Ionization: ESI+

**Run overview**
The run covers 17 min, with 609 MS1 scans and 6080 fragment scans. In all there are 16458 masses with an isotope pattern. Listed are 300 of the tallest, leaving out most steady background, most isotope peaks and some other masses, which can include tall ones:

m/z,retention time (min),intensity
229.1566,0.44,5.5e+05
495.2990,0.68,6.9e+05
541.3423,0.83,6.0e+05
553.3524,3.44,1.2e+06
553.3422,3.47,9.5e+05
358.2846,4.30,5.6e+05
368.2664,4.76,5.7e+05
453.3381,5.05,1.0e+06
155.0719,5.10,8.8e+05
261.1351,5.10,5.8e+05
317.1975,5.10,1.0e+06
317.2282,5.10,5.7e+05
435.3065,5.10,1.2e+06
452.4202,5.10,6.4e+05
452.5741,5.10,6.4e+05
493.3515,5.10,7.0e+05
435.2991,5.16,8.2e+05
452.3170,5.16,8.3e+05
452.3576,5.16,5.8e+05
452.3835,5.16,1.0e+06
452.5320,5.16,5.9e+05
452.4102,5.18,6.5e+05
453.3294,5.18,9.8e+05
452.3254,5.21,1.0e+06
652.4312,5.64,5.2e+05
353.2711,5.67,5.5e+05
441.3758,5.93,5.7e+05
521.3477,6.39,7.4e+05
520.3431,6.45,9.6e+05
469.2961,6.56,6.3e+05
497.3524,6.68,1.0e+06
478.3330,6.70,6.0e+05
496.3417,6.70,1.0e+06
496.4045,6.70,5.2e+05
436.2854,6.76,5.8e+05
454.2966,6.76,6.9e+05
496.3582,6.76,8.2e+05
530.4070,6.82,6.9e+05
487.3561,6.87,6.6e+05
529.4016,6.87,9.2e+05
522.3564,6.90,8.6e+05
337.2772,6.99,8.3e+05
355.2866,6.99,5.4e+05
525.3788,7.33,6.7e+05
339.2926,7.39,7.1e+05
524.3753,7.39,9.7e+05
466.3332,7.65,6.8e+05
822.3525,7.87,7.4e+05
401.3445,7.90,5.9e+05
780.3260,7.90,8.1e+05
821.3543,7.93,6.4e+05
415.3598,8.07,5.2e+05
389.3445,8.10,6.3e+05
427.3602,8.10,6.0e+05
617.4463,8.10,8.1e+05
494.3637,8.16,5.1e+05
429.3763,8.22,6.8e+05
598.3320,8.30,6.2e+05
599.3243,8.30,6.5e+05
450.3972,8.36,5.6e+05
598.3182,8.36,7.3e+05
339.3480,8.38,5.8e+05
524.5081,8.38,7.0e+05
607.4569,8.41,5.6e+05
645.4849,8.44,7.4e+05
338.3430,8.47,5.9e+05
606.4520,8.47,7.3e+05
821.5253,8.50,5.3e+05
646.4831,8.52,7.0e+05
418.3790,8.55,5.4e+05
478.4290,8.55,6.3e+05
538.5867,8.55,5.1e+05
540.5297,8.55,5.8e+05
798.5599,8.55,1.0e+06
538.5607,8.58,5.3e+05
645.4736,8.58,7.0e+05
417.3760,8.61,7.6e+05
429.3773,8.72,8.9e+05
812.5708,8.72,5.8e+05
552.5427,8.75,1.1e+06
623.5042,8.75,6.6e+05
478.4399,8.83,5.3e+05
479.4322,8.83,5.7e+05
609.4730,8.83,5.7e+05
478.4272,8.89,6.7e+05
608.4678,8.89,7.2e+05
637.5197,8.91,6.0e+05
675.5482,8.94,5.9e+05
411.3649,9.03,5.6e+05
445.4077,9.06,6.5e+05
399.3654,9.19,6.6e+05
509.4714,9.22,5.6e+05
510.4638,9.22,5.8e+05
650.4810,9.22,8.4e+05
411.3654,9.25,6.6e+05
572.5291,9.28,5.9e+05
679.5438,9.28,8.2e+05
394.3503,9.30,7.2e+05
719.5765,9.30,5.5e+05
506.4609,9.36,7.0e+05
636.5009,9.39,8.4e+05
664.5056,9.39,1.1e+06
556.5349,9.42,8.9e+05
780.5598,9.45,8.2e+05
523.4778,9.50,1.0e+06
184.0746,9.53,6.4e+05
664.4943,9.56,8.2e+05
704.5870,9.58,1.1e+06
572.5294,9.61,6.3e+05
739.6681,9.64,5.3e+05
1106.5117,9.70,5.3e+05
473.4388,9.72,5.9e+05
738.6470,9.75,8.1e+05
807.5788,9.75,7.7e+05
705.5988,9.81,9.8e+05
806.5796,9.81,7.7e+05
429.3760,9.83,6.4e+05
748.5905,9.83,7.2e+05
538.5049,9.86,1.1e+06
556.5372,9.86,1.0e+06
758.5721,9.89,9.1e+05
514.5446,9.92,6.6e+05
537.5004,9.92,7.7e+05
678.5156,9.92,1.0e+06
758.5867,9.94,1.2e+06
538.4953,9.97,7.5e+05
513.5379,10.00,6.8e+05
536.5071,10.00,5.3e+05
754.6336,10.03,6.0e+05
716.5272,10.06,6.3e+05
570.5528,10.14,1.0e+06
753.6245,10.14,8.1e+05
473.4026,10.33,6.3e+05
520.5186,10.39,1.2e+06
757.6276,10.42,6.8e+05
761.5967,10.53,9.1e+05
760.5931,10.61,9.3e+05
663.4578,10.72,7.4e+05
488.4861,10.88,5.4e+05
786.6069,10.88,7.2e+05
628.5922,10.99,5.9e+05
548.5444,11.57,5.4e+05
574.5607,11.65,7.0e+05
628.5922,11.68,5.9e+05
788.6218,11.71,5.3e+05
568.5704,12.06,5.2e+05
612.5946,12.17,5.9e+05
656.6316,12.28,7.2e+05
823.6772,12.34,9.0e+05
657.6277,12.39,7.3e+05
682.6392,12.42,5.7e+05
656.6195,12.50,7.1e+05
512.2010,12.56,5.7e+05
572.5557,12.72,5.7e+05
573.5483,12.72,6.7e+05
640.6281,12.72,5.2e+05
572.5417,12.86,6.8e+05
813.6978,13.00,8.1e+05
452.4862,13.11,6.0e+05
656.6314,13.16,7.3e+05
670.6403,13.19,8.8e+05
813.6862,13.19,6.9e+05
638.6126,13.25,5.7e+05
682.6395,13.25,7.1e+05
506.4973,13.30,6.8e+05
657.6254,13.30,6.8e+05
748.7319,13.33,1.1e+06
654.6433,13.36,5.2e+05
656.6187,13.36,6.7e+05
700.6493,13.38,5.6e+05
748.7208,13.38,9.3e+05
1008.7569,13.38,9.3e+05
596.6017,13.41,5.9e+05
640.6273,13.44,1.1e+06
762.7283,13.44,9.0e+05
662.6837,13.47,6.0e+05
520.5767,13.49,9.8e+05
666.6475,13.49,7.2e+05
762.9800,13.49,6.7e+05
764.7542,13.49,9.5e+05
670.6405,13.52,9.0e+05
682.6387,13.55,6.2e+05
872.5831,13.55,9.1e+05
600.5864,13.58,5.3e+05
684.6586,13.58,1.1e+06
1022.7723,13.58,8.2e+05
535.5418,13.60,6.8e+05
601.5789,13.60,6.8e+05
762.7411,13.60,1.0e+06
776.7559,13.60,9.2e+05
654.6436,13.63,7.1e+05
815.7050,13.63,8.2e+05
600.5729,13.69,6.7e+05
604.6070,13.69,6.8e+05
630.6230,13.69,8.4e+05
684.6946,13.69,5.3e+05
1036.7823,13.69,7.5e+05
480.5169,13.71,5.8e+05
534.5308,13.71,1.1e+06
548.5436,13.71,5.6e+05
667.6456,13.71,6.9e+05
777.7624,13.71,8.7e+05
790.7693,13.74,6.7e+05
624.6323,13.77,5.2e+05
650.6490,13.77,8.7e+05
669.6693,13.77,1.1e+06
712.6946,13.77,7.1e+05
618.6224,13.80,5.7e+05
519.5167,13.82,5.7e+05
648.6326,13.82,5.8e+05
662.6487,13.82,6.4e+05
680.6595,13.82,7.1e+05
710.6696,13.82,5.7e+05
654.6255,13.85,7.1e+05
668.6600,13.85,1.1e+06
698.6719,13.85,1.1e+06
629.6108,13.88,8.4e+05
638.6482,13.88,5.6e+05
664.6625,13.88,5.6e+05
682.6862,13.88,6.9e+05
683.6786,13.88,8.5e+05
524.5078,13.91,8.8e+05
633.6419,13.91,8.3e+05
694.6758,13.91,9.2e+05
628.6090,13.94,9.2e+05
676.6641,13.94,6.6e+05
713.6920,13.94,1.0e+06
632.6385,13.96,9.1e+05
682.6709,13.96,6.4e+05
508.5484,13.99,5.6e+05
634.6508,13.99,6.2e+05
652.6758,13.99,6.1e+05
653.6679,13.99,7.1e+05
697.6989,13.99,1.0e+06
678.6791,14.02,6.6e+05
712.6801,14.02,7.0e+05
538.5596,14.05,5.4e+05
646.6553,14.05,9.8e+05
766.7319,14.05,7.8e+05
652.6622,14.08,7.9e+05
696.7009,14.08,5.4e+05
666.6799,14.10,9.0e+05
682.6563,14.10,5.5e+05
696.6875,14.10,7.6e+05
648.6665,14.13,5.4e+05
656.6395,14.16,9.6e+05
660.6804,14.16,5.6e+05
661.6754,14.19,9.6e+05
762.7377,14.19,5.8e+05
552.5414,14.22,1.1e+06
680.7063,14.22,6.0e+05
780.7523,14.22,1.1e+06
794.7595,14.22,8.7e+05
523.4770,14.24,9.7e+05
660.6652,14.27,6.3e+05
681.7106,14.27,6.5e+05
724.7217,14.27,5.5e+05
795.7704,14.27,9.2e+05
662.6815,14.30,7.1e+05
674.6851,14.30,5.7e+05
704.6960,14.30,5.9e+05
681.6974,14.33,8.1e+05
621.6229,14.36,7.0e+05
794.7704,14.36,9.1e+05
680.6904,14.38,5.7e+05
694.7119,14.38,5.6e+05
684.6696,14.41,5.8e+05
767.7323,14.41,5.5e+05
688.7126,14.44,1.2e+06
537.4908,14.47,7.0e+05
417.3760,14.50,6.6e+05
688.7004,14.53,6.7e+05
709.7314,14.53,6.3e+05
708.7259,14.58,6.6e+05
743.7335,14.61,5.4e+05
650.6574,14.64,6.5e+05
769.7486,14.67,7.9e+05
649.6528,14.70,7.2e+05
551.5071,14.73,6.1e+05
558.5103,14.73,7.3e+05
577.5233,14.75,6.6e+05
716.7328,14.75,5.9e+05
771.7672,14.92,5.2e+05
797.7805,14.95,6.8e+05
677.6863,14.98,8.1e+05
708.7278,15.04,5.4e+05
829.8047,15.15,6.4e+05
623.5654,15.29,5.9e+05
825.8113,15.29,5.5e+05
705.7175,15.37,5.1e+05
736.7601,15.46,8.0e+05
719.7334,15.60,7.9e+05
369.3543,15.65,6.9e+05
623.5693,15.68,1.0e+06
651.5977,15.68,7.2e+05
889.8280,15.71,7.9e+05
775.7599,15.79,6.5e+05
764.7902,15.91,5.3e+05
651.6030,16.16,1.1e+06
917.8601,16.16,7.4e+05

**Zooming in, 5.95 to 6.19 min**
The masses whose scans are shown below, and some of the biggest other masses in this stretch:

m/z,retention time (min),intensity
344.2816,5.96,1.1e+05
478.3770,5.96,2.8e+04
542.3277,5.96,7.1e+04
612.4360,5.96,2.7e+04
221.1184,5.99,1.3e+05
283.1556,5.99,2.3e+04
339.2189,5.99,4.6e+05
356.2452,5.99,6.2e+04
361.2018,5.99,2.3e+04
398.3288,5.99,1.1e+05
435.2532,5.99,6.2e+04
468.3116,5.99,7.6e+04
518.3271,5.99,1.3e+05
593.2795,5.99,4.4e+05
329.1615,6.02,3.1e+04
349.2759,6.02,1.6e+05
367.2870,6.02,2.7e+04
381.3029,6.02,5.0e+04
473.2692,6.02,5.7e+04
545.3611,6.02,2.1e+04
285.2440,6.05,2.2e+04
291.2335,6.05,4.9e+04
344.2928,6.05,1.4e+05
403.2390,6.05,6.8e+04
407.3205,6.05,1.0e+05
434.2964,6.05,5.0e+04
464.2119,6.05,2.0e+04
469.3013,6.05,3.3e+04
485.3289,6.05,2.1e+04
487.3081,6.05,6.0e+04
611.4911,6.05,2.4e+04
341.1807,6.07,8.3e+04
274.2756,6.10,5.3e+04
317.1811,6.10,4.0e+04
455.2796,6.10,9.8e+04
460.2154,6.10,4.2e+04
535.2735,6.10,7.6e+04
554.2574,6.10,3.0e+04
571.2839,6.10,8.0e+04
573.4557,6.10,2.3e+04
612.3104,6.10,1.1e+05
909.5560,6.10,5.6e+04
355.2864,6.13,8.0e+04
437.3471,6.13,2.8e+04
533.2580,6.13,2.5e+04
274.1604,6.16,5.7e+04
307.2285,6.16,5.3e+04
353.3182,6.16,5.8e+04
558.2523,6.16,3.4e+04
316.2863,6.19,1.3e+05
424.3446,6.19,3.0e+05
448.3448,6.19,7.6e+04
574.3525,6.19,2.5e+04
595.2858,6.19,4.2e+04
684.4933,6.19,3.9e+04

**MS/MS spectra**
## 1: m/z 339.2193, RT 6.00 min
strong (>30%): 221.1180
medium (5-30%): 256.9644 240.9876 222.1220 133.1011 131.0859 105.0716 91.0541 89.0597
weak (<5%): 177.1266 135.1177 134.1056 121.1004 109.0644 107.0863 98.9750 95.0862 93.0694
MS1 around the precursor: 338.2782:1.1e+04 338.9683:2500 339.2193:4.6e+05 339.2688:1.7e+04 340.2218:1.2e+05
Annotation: Tentative composition C19H31O5+. Confidence 0.68.
Assigned peaks: 91.0541: C7H7+; 131.0859: C10H11+; 133.1011: C10H13+; 221.1180: C13H17O3+

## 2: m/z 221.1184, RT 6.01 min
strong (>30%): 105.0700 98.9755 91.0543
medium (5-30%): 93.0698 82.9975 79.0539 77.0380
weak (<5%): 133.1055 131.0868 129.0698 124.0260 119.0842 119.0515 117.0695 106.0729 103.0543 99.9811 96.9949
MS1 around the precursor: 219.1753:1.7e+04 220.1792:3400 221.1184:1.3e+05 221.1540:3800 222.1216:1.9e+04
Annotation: Comes out with scan 1, whose fragments include this mass, so it may be a piece formed before the scan. Without that clue: Tentative composition C13H17O3+. Much of the strong signal is not assigned to this ion.

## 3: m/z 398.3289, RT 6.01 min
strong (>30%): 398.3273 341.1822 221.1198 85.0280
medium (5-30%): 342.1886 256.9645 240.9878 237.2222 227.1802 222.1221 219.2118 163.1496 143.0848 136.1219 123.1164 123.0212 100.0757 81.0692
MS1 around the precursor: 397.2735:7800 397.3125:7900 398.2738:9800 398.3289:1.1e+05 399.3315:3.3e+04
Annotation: Low-mass fragments fit 163.1496 C12H19+, 85.0280 C4H5O2+.

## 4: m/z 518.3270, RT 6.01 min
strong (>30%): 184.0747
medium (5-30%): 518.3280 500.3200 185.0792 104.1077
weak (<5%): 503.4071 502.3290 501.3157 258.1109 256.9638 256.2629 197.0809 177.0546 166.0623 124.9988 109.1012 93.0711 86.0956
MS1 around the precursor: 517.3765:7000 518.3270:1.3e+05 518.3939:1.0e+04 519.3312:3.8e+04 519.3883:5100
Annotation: Level 3: LPC 18:3 | C26H48NO7P | [M+H]+.
Assigned peaks: 104.1077: C5H14NO+; 184.0747: C5H15NO4P+; 518.3280: C26H49NO7P+ precursor

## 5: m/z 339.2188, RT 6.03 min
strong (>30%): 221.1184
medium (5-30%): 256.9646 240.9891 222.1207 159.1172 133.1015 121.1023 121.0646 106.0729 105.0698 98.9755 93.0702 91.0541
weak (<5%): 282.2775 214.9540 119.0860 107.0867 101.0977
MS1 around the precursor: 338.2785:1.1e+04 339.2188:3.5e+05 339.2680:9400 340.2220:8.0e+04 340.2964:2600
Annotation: Tentative composition C19H31O5+. Confidence 0.68.
Assigned peaks: 91.0541: C7H7+; 93.0702: C7H9+; 105.0698: C8H9+; 107.0867: C8H11+; 119.0860: C9H11+; 121.0646: C8H9O+; 121.1023: C9H13+; 133.1015: C10H13+; 159.1172: C12H15+; 221.1184: C13H17O3+

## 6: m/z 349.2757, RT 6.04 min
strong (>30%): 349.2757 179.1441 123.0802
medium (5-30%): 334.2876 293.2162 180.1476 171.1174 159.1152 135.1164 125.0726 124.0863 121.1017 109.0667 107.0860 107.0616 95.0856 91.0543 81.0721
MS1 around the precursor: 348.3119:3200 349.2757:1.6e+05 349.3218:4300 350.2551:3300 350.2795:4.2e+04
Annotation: Ion formula C22H37O3+; adduct and structure open. Confidence 0.95.
Assigned peaks: 91.0543: C7H7+; 95.0856: C7H11+; 107.0860: C8H11+; 121.1017: C9H13+; 123.0802: C8H11O+; 135.1164: C10H15+; 171.1174: C13H15+; 179.1441: C12H19O+; 349.2757: C22H37O3+ precursor

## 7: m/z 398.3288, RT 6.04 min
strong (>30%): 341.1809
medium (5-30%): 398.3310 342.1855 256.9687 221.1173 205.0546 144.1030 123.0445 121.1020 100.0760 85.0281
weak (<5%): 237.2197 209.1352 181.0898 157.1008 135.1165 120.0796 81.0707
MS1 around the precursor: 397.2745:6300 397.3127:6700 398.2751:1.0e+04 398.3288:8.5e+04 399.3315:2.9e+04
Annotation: Low-mass fragments fit 144.1030 C7H14NO2+, 121.1020 C9H13+, 85.0281 C4H5O2+.

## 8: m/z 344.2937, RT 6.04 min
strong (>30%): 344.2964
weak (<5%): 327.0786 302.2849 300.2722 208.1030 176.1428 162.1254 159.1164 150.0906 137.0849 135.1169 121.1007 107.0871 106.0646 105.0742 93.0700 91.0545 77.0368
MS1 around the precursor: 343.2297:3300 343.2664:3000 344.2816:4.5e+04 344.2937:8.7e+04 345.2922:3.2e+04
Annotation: Low-mass fragments fit 135.1169 C10H15+, 93.0700 C7H9+, 91.0545 C7H7+. Often a marker: 91.0545 (benzyl or tropylium); isomers are possible.

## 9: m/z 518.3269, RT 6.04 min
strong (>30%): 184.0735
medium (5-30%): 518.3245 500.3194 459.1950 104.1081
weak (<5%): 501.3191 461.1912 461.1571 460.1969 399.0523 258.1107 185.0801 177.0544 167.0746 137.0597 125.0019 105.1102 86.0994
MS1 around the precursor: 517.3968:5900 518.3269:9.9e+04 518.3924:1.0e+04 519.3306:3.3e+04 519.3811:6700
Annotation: lysophosphatidylcholine; LPC 18:3; C26H48NO7P; [M+H]+.
Assigned peaks: 104.1081: C5H14NO+; 184.0735: C5H15NO4P+; 518.3245: C26H49NO7P+ precursor

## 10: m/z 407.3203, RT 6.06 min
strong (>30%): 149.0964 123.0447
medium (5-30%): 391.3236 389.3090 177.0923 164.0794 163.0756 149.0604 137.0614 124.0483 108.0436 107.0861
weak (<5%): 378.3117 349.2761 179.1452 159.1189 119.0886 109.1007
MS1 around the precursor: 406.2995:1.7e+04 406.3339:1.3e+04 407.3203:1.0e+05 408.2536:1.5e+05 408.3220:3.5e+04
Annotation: Losses from the precursor: H2O to 389.3090. Low-mass fragments fit 107.0861 C8H11+.

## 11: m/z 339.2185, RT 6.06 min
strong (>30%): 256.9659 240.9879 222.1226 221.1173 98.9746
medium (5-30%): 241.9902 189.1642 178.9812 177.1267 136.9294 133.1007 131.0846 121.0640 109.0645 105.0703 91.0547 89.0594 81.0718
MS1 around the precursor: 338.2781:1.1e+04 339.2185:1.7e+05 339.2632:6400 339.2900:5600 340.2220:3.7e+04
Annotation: Tentative composition C19H31O5+. The call may need more than this one scan.

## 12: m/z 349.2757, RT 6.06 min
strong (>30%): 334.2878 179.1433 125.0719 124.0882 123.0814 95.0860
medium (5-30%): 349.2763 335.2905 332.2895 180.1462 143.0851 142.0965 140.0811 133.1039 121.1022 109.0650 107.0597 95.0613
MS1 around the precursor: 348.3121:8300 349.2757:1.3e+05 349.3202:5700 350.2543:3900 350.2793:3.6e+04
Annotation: Tentative composition C22H37O3+.

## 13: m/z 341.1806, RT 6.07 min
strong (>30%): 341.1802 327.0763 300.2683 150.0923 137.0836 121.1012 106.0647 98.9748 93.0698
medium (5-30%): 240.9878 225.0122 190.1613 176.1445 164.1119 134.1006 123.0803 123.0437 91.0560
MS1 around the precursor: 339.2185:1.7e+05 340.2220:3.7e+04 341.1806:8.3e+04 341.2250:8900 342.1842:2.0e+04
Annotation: Low-mass fragments fit 150.0923 C9H12NO+, 121.1012 C9H13+, 93.0698 C7H9+.

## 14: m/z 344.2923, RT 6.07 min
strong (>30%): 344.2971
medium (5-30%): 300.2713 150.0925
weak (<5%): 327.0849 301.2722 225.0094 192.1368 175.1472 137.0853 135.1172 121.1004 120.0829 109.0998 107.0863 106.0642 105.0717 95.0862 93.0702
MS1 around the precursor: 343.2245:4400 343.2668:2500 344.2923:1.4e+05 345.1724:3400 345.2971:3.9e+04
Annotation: Low-mass fragments fit 135.1172 C10H15+, 107.0863 C8H11+, 95.0862 C7H11+, 93.0702 C7H9+.

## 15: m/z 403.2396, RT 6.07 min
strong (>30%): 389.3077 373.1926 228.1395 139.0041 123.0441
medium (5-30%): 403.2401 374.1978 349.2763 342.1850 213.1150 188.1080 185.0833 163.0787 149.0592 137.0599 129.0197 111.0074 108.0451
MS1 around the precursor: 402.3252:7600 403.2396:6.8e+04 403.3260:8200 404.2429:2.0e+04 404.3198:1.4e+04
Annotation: Tentative composition C26H31N2O2+. The call may need more than this one scan. Confidence 0.65.
Assigned peaks: 108.0451: C6H6NO+; 123.0441: C7H7O2+; 137.0599: C8H9O2+; 149.0592: C9H9O2+; 185.0833: C12H11NO+•; 188.1080: C12H14NO+; 213.1150: C14H15NO+•; 228.1395: C15H18NO+; 342.1850: C24H24NO+ (C2H7NO lost); 373.1926: C24H25N2O2+ (C2H6 lost); 403.2401: C26H31N2O2+ precursor

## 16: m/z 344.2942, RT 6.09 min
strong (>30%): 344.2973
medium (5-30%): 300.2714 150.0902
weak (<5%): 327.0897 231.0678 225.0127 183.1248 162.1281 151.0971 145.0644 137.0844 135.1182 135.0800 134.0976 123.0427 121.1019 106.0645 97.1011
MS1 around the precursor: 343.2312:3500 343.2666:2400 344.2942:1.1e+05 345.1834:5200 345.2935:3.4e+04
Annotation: Low-mass fragments fit 162.1281 C11H16N+, 135.1182 C10H15+, 134.0976 C9H12N+, 121.1019 C9H13+, 97.1011 C7H13+.

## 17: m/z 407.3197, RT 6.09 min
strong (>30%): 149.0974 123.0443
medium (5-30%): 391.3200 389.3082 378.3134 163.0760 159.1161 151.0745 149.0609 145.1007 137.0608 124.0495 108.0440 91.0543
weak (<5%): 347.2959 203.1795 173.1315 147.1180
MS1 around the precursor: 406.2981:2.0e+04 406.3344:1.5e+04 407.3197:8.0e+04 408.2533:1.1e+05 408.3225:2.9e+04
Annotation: Low-mass fragments fit 149.0974 C10H13O+, 91.0543 C7H7+.

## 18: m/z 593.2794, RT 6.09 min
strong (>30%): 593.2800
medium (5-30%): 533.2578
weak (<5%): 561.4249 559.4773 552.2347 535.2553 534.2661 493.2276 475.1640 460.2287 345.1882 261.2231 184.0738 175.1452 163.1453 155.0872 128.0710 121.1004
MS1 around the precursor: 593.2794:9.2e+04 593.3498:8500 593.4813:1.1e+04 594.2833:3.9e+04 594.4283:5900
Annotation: Losses from the precursor: C2H4O2 to 533.2578. Candidate ion formulas, none certain: C33H39F2N4O2S+, score 0.16.

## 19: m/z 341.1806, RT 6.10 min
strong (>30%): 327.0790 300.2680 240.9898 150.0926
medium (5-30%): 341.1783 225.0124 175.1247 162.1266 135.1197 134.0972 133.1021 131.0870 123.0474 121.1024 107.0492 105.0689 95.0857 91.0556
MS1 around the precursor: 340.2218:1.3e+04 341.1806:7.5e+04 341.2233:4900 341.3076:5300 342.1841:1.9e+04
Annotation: Low-mass fragments fit 134.0972 C9H12N+, 133.1021 C10H13+, 131.0870 C10H11+, 121.1024 C9H13+, 95.0857 C7H11+, 91.0556 C7H7+. Often a marker: 91.0556 (benzyl or tropylium); isomers are possible.

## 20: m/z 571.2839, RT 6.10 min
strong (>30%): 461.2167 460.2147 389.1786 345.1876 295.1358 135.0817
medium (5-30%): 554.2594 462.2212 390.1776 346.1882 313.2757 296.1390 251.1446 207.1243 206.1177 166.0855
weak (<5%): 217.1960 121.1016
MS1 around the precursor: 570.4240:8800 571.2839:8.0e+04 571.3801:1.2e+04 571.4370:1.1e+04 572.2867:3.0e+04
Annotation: Low-mass fragments fit 135.0817 C9H11O+. Candidate ion formulas, none certain: C22H43N4O13+, score 0.36.

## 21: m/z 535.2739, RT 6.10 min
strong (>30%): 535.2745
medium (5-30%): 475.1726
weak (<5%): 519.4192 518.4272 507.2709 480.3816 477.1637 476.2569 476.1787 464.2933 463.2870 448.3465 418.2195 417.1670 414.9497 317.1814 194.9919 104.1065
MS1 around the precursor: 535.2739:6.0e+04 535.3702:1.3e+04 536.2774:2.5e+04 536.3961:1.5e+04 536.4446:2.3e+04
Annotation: Low-mass fragments fit 104.1065 C5H14NO+.

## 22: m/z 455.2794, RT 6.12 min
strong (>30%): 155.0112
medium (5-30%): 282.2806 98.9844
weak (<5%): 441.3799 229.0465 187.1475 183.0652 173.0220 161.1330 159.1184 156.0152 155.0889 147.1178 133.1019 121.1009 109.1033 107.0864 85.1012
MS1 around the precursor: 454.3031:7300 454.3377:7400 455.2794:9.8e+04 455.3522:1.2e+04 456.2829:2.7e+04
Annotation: C21H44O8P+; most likely C21H43O8P as [M+H]+. No structure assigned. Confidence 0.71. Likely class: Glycerophospholipids.
Assigned peaks: 98.9844: H4O4P+; 155.0112: C3H8O5P+; 159.1184: C12H15+; 173.0220: C3H10O6P+

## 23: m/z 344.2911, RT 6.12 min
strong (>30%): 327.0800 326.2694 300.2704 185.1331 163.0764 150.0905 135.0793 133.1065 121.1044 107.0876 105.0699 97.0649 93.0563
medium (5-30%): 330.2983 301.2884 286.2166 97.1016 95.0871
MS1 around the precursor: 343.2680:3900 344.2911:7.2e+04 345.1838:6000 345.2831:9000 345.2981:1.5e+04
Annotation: Low-mass fragments fit 105.0699 C8H9+, 97.1016 C7H13+.

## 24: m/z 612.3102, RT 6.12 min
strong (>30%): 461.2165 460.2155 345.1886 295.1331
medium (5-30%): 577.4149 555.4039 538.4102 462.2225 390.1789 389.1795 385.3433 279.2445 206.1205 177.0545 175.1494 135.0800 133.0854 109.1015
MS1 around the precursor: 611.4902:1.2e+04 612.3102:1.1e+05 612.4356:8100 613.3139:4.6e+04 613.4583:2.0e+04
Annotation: Low-mass fragments fit 109.1015 C8H13+.

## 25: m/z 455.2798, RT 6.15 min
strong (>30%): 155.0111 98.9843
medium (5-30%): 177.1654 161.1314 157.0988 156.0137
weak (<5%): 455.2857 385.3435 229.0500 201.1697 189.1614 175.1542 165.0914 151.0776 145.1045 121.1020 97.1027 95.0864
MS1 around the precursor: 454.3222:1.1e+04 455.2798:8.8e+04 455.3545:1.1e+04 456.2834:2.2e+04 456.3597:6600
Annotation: Tentative composition C21H44O8P+. Confidence 0.74.
Assigned peaks: 98.9843: H4O4P+; 121.1020: C9H13+; 155.0111: C3H8O5P+; 177.1654: C13H21+

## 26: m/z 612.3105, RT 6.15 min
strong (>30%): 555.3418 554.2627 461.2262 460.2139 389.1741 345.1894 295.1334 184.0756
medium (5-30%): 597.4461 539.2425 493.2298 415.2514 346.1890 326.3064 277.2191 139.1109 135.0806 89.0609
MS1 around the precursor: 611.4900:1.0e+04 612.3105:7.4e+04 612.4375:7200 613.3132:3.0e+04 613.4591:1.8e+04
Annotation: Low-mass fragments fit 89.0609 C4H9O2+. Often a marker: 89.0609 (polyethylene glycol unit); isomers are possible.

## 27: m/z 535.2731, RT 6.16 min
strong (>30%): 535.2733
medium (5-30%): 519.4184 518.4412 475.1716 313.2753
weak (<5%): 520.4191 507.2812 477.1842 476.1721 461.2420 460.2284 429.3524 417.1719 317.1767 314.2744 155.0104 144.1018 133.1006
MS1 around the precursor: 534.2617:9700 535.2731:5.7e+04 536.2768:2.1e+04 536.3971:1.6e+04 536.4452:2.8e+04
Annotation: Unknown.

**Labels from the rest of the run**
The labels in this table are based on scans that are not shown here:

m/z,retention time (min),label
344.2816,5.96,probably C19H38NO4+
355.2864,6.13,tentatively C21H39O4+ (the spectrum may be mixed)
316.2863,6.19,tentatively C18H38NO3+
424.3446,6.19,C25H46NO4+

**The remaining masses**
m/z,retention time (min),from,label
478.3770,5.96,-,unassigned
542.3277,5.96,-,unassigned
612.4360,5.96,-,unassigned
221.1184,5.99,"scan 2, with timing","C13H17O3+, probably an in-source fragment of the molecule that gives 339.2189 (tentatively C19H30O5)"
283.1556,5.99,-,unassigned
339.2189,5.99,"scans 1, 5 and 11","tentatively C19H31O5+, which with 361.2018, 356.2452 and 221.1184 fits [M+H]+ of C19H30O5"
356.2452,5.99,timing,probably [M+NH4]+ of the molecule that gives 339.2189 (tentatively C19H30O5)
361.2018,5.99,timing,probably [M+Na]+ of the molecule that gives 339.2189 (tentatively C19H30O5)
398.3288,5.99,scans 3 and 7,unassigned
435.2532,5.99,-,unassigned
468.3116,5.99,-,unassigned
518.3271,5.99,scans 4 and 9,"LPC 18:3, C26H48NO7P [M+H]+"
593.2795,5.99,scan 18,unassigned
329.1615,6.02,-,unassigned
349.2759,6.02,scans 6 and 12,C22H37O3+
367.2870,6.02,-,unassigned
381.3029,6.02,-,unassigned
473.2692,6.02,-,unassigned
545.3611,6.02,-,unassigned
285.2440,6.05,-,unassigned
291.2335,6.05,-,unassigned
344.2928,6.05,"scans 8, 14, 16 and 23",unassigned
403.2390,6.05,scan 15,tentatively C26H31N2O2+
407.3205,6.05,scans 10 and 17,unassigned
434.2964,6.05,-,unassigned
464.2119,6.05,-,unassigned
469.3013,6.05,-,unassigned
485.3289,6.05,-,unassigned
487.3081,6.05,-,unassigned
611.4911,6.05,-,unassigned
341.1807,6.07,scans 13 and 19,unassigned
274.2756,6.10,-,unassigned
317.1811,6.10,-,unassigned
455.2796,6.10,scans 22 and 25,probably C21H43O8P [M+H]+
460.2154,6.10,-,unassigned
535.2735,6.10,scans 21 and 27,unassigned
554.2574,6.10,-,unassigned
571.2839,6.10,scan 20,unassigned
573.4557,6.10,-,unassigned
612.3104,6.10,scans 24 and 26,unassigned
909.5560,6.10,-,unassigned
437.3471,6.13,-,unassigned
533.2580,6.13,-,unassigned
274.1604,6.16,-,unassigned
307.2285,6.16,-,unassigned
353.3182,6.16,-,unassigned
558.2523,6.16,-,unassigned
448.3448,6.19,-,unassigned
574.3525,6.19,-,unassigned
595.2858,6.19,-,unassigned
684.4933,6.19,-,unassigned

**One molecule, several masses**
- At 5.99 min, 4 masses probably come from one molecule, C19H30O5: 339.2189 [M+H]+, 361.2018 [M+Na]+, 356.2452 [M+NH4]+ and 221.1184 fragment.